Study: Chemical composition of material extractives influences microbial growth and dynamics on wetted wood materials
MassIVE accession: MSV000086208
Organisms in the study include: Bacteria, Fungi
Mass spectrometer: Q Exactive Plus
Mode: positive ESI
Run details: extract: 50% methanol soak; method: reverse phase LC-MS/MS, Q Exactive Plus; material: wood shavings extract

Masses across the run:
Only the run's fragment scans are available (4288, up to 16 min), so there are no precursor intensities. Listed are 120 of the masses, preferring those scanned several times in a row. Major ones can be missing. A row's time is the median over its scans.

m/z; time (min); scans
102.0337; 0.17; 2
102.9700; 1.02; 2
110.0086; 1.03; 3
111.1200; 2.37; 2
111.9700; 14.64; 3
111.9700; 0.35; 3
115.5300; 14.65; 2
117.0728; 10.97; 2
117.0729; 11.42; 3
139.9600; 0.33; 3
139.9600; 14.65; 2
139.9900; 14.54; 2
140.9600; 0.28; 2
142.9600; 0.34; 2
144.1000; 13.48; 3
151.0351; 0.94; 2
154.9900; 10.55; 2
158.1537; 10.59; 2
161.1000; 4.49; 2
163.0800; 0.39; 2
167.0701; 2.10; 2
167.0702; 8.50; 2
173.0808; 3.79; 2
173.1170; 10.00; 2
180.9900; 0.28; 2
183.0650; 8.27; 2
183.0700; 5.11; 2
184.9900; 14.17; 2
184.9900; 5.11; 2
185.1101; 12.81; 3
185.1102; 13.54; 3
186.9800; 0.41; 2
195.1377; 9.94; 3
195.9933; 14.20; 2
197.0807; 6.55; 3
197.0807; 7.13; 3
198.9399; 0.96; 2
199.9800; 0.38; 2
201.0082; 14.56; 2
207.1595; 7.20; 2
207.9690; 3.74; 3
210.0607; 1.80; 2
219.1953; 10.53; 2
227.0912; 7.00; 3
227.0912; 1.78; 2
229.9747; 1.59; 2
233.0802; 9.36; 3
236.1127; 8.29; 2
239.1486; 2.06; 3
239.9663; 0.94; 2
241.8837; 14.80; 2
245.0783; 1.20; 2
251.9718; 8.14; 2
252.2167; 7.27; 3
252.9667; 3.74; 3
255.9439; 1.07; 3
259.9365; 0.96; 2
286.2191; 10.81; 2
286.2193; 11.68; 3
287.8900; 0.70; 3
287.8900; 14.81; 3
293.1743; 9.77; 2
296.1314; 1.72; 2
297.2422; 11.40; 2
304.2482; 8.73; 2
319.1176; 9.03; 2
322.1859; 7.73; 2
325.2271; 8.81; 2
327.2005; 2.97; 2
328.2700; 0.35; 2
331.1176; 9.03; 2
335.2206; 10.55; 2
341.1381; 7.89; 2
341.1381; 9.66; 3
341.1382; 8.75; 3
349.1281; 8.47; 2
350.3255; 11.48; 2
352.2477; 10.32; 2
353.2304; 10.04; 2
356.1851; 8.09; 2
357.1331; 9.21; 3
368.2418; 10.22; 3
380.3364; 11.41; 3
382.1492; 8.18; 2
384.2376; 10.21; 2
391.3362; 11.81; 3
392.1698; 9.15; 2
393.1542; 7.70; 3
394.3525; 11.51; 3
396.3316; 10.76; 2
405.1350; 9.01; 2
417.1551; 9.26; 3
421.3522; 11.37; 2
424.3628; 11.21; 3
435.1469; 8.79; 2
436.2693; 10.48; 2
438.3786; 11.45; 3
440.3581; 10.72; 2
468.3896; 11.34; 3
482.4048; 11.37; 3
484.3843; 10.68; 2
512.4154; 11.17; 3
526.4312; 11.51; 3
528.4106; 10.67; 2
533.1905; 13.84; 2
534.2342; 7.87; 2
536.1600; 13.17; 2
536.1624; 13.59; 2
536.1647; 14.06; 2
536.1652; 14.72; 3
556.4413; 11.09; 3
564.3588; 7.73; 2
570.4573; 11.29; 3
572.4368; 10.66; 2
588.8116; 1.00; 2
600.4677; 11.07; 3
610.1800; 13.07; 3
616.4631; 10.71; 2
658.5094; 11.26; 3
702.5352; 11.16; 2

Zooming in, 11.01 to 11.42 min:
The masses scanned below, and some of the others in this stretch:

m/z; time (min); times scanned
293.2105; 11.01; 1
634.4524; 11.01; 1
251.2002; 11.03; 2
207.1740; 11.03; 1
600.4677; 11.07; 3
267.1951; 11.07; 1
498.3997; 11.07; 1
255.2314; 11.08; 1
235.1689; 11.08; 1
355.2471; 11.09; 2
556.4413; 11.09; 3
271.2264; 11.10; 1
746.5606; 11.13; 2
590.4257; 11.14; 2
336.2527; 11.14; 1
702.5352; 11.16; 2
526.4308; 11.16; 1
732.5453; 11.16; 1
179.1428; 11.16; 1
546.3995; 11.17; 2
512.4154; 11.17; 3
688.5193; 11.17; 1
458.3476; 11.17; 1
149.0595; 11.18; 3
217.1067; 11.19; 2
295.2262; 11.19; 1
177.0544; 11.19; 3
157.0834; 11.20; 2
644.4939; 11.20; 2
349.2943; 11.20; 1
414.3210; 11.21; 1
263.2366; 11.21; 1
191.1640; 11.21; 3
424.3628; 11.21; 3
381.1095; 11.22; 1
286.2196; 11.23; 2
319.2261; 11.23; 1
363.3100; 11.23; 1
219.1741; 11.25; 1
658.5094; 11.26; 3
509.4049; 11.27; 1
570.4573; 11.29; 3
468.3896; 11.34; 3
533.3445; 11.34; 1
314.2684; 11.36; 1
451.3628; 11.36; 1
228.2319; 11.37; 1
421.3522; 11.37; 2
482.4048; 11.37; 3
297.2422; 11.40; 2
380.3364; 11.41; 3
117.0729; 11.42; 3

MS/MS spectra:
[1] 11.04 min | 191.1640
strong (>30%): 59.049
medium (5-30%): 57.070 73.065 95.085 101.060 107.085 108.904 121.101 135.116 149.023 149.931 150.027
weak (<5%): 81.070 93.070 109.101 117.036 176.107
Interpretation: C10H23O3+; most likely C10H22O3 as [M+H]+. No structure assigned. Confidence 0.94.
Fragment ions: 57.070 C4H9+ loss of C6H14O3; 59.049 C3H7O+ loss of C7H16O2; 73.065 C4H9O+ loss of C6H14O2; 81.070 C6H9+; 95.085 C7H11+; 101.060 C5H9O2+; 107.085 C8H11+; 121.101 C9H13+
Structure candidates for C10H22O3 [M+H]+, most likely first: 0.17 1-(1-butoxypropan-2-yloxy)propan-2-ol, CCCCOCC(C)OCC(C)O; 0.03 3-(3-butoxypropoxy)propan-1-ol, CCCCOCCCOCCCO (in silico); 0.80 not listed

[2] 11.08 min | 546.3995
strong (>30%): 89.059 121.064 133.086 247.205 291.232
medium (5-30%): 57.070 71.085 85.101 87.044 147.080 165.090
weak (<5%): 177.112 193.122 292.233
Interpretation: C29H56NO8+; most likely C29H52O8 as [M+NH4]+. No structure assigned. Confidence 0.98. Class: Phenol ethers.
Fragment ions: 57.070 C4H9+; 71.085 C5H11+; 85.101 C6H13+; 87.044 C4H7O2+; 121.064 C8H9O+; 147.080 C10H11O+; 165.090 C10H13O2+; 247.205 C17H27O+; 291.232 C19H31O2+
Structure candidates for C29H52O8 [M+NH4]+, most likely first: 0.49 CCCCCCCCCc1ccc(OCCOCCOCCOCCOCCOCCOCCO)cc1; 0.06 CCCCCCC(C)(C)c1ccc(OCCOCCOCCOCCOCCOCCOCCO)cc1; 0.05 CCC(C)CCC(CC)c1ccc(OCCOCCOCCOCCOCCOCCOCCO)cc1; 0.03 CC(C)CCCCCCc1ccc(OCCOCCOCCOCCOCCOCCOCCO)cc1; 0.37 not listed

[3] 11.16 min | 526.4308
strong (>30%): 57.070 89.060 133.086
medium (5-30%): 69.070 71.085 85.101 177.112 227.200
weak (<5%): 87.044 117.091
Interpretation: Tentatively CCCCCCCCCCCCCOCCOCCOCCOCCOCCOCCOCCO or a related isomer (C27H56O8, [M+NH4]+). Confidence 0.69.
Fragment ions: 57.070 C4H9+; 69.070 C5H9+; 71.085 C5H11+; 85.101 C6H13+; 87.044 C4H7O2+; 227.200 C14H27O2+

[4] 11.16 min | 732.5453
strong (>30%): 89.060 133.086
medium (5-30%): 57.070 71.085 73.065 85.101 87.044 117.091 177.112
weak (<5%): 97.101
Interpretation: C36H78NO13+; most likely C36H74O13 as [M+NH4]+. No structure assigned. Confidence 0.91.
Fragment ions: 57.070 C4H9+; 71.085 C5H11+; 73.065 C4H9O+; 85.101 C6H13+; 87.044 C4H7O2+; 89.060 C4H9O2+; 117.091 C6H13O2+; 133.086 C6H13O3+; 177.112 C8H17O4+
Structure candidates for C36H74O13 [M+NH4]+, most likely first: 0.46 CCCCCCCCCCCCOCCOCCOCCOCCOCCOCCOCCOCCOCCOCCOCCOCCO; 0.54 not listed

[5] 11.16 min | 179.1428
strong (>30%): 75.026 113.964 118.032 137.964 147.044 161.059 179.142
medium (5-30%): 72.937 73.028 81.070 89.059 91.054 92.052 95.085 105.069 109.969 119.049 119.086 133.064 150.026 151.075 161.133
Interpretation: Best ion formula, uncertain: C12H19O+. Some main peaks are unassigned, so the spectrum may be mixed.

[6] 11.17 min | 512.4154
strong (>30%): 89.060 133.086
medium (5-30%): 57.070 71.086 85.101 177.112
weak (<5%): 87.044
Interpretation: Tentatively Dodecylheptaglycol, CCCCCCCCCCCCOCCOCCOCCOCCOCCOCCOCCO or a related isomer (C26H54O8, [M+NH4]+). Confidence 0.52.
Fragment ions: 57.070 C4H9+; 71.086 C5H11+; 85.101 C6H13+; 89.060 C4H9O2+; 133.086 C6H13O3+; 177.112 C8H17O4+

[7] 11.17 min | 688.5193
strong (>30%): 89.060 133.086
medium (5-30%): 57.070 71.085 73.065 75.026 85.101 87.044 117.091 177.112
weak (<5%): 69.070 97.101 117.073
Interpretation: Tentatively CCCCCCCCCCCCOCCOCCOCCOCCOCCOCCOCCOCCOCCOCCOCCO or a related isomer (C34H70O12, [M+NH4]+). Confidence 0.57. Class: Organooxygen compounds.
Fragment ions: 57.070 C4H9+; 71.085 C5H11+; 73.065 C4H9O+; 85.101 C6H13+; 87.044 C4H7O2+; 89.060 C4H9O2+; 117.091 C6H13O2+; 133.086 C6H13O3+; 177.112 C8H17O4+

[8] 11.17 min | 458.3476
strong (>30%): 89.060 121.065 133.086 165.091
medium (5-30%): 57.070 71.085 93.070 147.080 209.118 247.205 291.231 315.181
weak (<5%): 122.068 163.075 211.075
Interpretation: Tentatively CCCCCCCCCc1ccc(OCCOCCOCCOCCOCCO)cc1 or a related isomer (C25H44O6, [M+NH4]+). Confidence 0.51.
Fragment ions: 57.070 C4H9+; 71.085 C5H11+; 93.070 C7H9+; 121.065 C8H9O+; 147.080 C10H11O+; 165.091 C10H13O2+; 209.118 C12H17O3+; 247.205 C17H27O+; 315.181 C16H27O6+ loss of C9H21N
Structure candidates for C25H44O6 [M+NH4]+, most likely first: 0.17 CCCCCCCCCc1ccc(OCCOCCOCCOCCOCCO)cc1; 0.13 CCCCCCC(C)(C)c1ccc(OCCOCCOCCOCCOCCO)cc1; 0.70 not listed

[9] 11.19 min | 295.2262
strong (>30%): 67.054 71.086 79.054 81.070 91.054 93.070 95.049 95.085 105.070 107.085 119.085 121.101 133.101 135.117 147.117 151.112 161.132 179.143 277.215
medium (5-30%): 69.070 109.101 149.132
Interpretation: Lipid FA 18:3;O (C18H30O3, [M+H]+), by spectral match. Only the carbons, unsaturation and extra oxygens of the chain are known.
Fragment ions: 67.054 C5H7+; 69.070 C5H9+; 71.086 C5H11+; 79.054 C6H7+; 81.070 C6H9+; 91.054 C7H7+; 93.070 C7H9+; 95.049 C6H7O+; 95.085 C7H11+; 105.070 C8H9+ loss of C10H22O3; 107.085 C8H11+ loss of C10H20O3; 109.101 C8H13+ loss of C10H18O3; 119.085 C9H11+ loss of C9H20O3; 121.101 C9H13+ loss of C9H18O3; 133.101 C10H13+ loss of C8H18O3; 135.117 C10H15+ loss of C8H16O3; 147.117 C11H15+ loss of C7H16O3; 149.132 C11H17+ loss of C7H14O3; 151.112 C10H15O+ loss of C8H16O2; 161.132 C12H17+ loss of C6H14O3; 179.143 C12H19O+ loss of C6H12O2; 277.215 C18H29O2+ loss of H2O

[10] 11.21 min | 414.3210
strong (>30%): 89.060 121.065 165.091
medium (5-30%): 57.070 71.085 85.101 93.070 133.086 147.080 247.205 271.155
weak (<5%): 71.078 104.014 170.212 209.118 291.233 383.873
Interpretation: Tentatively nonoxynol 4, CCCCCCCCCc1ccc(OCCOCCOCCOCCO)cc1 or a related isomer (C23H40O5, [M+NH4]+). Confidence 0.51.
Fragment ions: 57.070 C4H9+; 71.085 C5H11+; 85.101 C6H13+; 93.070 C7H9+; 121.065 C8H9O+; 147.080 C10H11O+; 165.091 C10H13O2+; 209.118 C12H17O3+; 271.155 C14H23O5+ loss of C9H21N

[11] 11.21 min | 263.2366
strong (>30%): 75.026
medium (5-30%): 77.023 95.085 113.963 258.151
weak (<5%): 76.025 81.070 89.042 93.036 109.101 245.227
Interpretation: Best ion formula, uncertain: C18H31O+. This ion alone may not settle the call. Some main peaks are unassigned, so the spectrum may be mixed.

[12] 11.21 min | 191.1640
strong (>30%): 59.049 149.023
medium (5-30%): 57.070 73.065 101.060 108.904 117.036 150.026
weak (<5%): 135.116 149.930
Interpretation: C10H23O3+; most likely C10H22O3 as [M+H]+. No structure assigned. Confidence 0.96. Class: Organooxygen compounds.
Fragment ions: 57.070 C4H9+ loss of C6H14O3; 59.049 C3H7O+ loss of C7H16O2; 73.065 C4H9O+ loss of C6H14O2; 101.060 C5H9O2+
Structure candidates for C10H22O3 [M+H]+, most likely first: 0.17 1-(1-butoxypropan-2-yloxy)propan-2-ol, CCCCOCC(C)OCC(C)O; 0.03 3-(3-butoxypropoxy)propan-1-ol, CCCCOCCCOCCCO (in silico); 0.80 not listed

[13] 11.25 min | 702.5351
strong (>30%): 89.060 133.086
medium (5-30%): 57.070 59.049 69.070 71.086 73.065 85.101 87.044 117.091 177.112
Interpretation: C35H76NO12+; most likely C35H72O12 as [M+NH4]+. No structure assigned. Confidence 0.96. Class: Organooxygen compounds.
Fragment ions: 57.070 C4H9+; 59.049 C3H7O+; 69.070 C5H9+; 71.086 C5H11+; 73.065 C4H9O+; 85.101 C6H13+; 87.044 C4H7O2+; 89.060 C4H9O2+; 117.091 C6H13O2+; 133.086 C6H13O3+; 177.112 C8H17O4+

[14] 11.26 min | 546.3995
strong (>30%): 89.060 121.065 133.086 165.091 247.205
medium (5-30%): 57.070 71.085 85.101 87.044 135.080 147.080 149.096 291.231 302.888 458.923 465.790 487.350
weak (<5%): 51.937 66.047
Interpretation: C29H56NO8+; most likely C29H52O8 as [M+NH4]+. No structure assigned. Confidence 0.97. Class: Phenol ethers.
Fragment ions: 57.070 C4H9+; 71.085 C5H11+; 85.101 C6H13+; 87.044 C4H7O2+; 121.065 C8H9O+; 135.080 C9H11O+; 147.080 C10H11O+; 149.096 C10H13O+; 165.091 C10H13O2+; 247.205 C17H27O+; 291.231 C19H31O2+
Structure candidates for C29H52O8 [M+NH4]+, most likely first: 0.49 CCCCCCCCCc1ccc(OCCOCCOCCOCCOCCOCCOCCO)cc1; 0.06 CCCCCCC(C)(C)c1ccc(OCCOCCOCCOCCOCCOCCOCCO)cc1; 0.05 CCC(C)CCC(CC)c1ccc(OCCOCCOCCOCCOCCOCCOCCO)cc1; 0.03 CC(C)CCCCCCc1ccc(OCCOCCOCCOCCOCCOCCOCCO)cc1; 0.37 not listed

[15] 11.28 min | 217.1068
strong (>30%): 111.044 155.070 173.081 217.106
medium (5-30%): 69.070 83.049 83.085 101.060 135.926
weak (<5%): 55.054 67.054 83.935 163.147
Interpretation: Tentatively Lactone G (AA-DEG), O=C1CCCCC(=O)OCCOCCO1 (C10H16O5, [M+H]+). Confidence 0.66.
Fragment ions: 55.054 C4H7+ loss of C6H10O5; 67.054 C5H7+ loss of C5H10O5; 69.070 C5H9+ loss of C5H8O5; 83.049 C5H7O+ loss of C5H10O4; 83.085 C6H11+ loss of C4H6O5; 101.060 C5H9O2+ loss of C5H8O3; 111.044 C6H7O2+ loss of C4H10O3; 155.070 C8H11O3+ loss of C2H6O2; 173.081 C8H13O4+ loss of C2H4O; 217.106 C10H17O5+ (precursor)
Structure candidates, most likely first: 0.66 Lactone G (AA-DEG), O=C1CCCCC(=O)OCCOCCO1 as [M+H]+; 0.07 bis(2-hydroxyethyl) hexanedioate, O=C(CCCCC(=O)OCCO)OCCO as [M+H-H2O]+; 0.06 6-[2-(2-hydroxyethoxy)ethoxy]-6-oxohexanoic acid, O=C(O)CCCCC(=O)OCCOCCO as [M+H-H2O]+; 0.21 not listed

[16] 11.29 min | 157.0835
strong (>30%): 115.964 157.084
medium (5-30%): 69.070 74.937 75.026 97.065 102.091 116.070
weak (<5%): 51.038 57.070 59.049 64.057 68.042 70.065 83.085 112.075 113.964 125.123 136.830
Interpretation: Fragments with one fitting formula: 116.070 C5H10NO2+, 59.049 C3H7O+. No formula scored well. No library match.

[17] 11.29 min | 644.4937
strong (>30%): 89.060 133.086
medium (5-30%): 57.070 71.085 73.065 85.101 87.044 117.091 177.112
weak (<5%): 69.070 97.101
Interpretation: Tentatively CCCCCCCCCCCCOCCOCCOCCOCCOCCOCCOCCOCCOCCOCCO or a related isomer (C32H66O11, [M+NH4]+). Confidence 0.54. Class: Organooxygen compounds.
Fragment ions: 57.070 C4H9+; 71.085 C5H11+; 73.065 C4H9O+; 85.101 C6H13+; 87.044 C4H7O2+; 89.060 C4H9O2+; 117.091 C6H13O2+; 133.086 C6H13O3+; 177.112 C8H17O4+

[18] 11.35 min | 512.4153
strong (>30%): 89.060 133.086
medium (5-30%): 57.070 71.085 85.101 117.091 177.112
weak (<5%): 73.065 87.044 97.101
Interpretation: Tentatively Dodecylheptaglycol, CCCCCCCCCCCCOCCOCCOCCOCCOCCOCCOCCO or a related isomer (C26H54O8, [M+NH4]+). Confidence 0.53. Class: Organooxygen compounds.
Fragment ions: 57.070 C4H9+; 71.085 C5H11+; 85.101 C6H13+; 87.044 C4H7O2+; 89.060 C4H9O2+; 117.091 C6H13O2+; 133.086 C6H13O3+; 177.112 C8H17O4+

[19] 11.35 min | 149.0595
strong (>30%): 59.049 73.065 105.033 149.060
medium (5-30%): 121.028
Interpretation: The ion is C9H9O2+. Possibly formed in the source.

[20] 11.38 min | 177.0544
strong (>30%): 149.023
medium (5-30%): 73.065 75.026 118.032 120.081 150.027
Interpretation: Neutral losses: C2H4 to 149.023. Formula candidates: C10H9O3+, score 0.71. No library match.

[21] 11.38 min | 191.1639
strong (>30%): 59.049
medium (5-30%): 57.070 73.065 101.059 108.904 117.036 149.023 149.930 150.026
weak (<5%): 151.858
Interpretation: C10H23O3+; most likely C10H22O3 as [M+H]+. No structure assigned. Confidence 0.97. Class: Organooxygen compounds.
Fragment ions: 57.070 C4H9+ loss of C6H14O3; 59.049 C3H7O+ loss of C7H16O2; 73.065 C4H9O+ loss of C6H14O2; 101.059 C5H9O2+
Structure candidates for C10H22O3 [M+H]+, most likely first: 0.17 1-(1-butoxypropan-2-yloxy)propan-2-ol, CCCCOCC(C)OCC(C)O; 0.03 3-(3-butoxypropoxy)propan-1-ol, CCCCOCCCOCCCO (in silico); 0.80 not listed

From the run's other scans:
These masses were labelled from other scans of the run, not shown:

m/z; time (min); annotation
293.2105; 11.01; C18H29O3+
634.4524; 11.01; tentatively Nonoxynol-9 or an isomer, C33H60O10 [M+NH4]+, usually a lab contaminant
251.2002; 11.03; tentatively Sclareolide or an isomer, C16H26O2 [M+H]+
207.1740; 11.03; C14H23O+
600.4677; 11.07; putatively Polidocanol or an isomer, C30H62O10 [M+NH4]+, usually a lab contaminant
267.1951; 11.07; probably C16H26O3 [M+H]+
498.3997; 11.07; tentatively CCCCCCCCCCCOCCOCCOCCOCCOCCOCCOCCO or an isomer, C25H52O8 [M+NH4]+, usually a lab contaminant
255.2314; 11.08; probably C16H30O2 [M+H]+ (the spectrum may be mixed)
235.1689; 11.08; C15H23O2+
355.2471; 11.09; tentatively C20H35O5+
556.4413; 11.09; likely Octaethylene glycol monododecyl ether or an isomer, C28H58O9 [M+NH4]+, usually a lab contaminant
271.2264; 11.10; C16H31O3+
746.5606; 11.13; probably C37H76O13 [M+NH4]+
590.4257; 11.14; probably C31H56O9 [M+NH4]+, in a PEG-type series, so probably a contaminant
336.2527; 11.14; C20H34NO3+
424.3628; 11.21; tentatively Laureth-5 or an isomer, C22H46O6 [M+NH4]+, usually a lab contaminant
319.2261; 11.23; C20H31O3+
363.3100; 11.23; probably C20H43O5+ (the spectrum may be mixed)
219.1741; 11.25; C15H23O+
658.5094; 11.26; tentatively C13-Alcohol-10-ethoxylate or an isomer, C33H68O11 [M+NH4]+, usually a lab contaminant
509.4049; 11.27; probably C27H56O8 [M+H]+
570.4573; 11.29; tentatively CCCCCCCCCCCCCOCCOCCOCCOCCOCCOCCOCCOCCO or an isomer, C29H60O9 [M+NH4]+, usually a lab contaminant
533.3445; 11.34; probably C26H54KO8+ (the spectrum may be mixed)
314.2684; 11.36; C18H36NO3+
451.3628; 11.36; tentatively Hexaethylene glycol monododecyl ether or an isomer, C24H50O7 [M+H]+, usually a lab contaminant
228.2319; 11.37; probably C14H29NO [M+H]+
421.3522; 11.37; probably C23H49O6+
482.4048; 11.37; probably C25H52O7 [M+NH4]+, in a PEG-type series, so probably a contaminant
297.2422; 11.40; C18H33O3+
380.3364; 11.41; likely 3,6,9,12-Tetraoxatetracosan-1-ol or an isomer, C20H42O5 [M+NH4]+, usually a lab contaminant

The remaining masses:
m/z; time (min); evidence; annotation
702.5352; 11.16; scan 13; probably C35H72O12 [M+NH4]+
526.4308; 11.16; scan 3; tentatively CCCCCCCCCCCCCOCCOCCOCCOCCOCCOCCOCCO or an isomer, C27H56O8 [M+NH4]+, usually a lab contaminant
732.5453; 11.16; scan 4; probably C36H74O13 [M+NH4]+, in a PEG-type series, so probably a contaminant
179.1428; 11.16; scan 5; tentatively C12H19O+ (the spectrum may be mixed)
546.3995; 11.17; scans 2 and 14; probably C29H52O8 [M+NH4]+, in a PEG-type series, so probably a contaminant
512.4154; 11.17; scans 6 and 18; tentatively Dodecylheptaglycol or an isomer, C26H54O8 [M+NH4]+, usually a lab contaminant
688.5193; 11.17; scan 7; tentatively CCCCCCCCCCCCOCCOCCOCCOCCOCCOCCOCCOCCOCCOCCOCCO or an isomer, C34H70O12 [M+NH4]+, usually a lab contaminant
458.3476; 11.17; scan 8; tentatively CCCCCCCCCc1ccc(OCCOCCOCCOCCOCCO)cc1 or an isomer, C25H44O6 [M+NH4]+, usually a lab contaminant
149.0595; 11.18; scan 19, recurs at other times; probably C9H9O2+ (perhaps background, or a peak's tail)
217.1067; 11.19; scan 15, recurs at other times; tentatively Lactone G (AA-DEG), C10H16O5 [M+H]+, usually a lab contaminant (perhaps background, or a peak's tail)
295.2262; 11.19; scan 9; putatively FA 18:3;O, C18H30O3 [M+H]+
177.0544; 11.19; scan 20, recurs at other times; unassigned (perhaps background, or a peak's tail)
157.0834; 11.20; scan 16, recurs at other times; unassigned (perhaps background, or a peak's tail)
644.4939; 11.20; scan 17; tentatively CCCCCCCCCCCCOCCOCCOCCOCCOCCOCCOCCOCCOCCOCCO or an isomer, C32H66O11 [M+NH4]+, usually a lab contaminant
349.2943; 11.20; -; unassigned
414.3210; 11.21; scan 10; tentatively nonoxynol 4 or an isomer, C23H40O5 [M+NH4]+, usually a lab contaminant
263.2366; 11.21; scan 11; tentatively C18H31O+ (the spectrum may be mixed)
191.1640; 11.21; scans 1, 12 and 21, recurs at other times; probably C10H22O3 [M+H]+ (perhaps background, or a peak's tail)
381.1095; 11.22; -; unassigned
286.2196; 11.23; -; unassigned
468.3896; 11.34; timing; probably [M+NH4]+ of the molecule that gives 451.3628 (tentatively Hexaethylene glycol monododecyl ether or an isomer), usually a lab contaminant
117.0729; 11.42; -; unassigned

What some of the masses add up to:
- At 11.36 min, 2 masses probably come from one molecule, tentatively Hexaethylene glycol monododecyl ether or an isomer (C24H50O7), usually a lab contaminant: 451.3628 [M+H]+ and 468.3896 [M+NH4]+.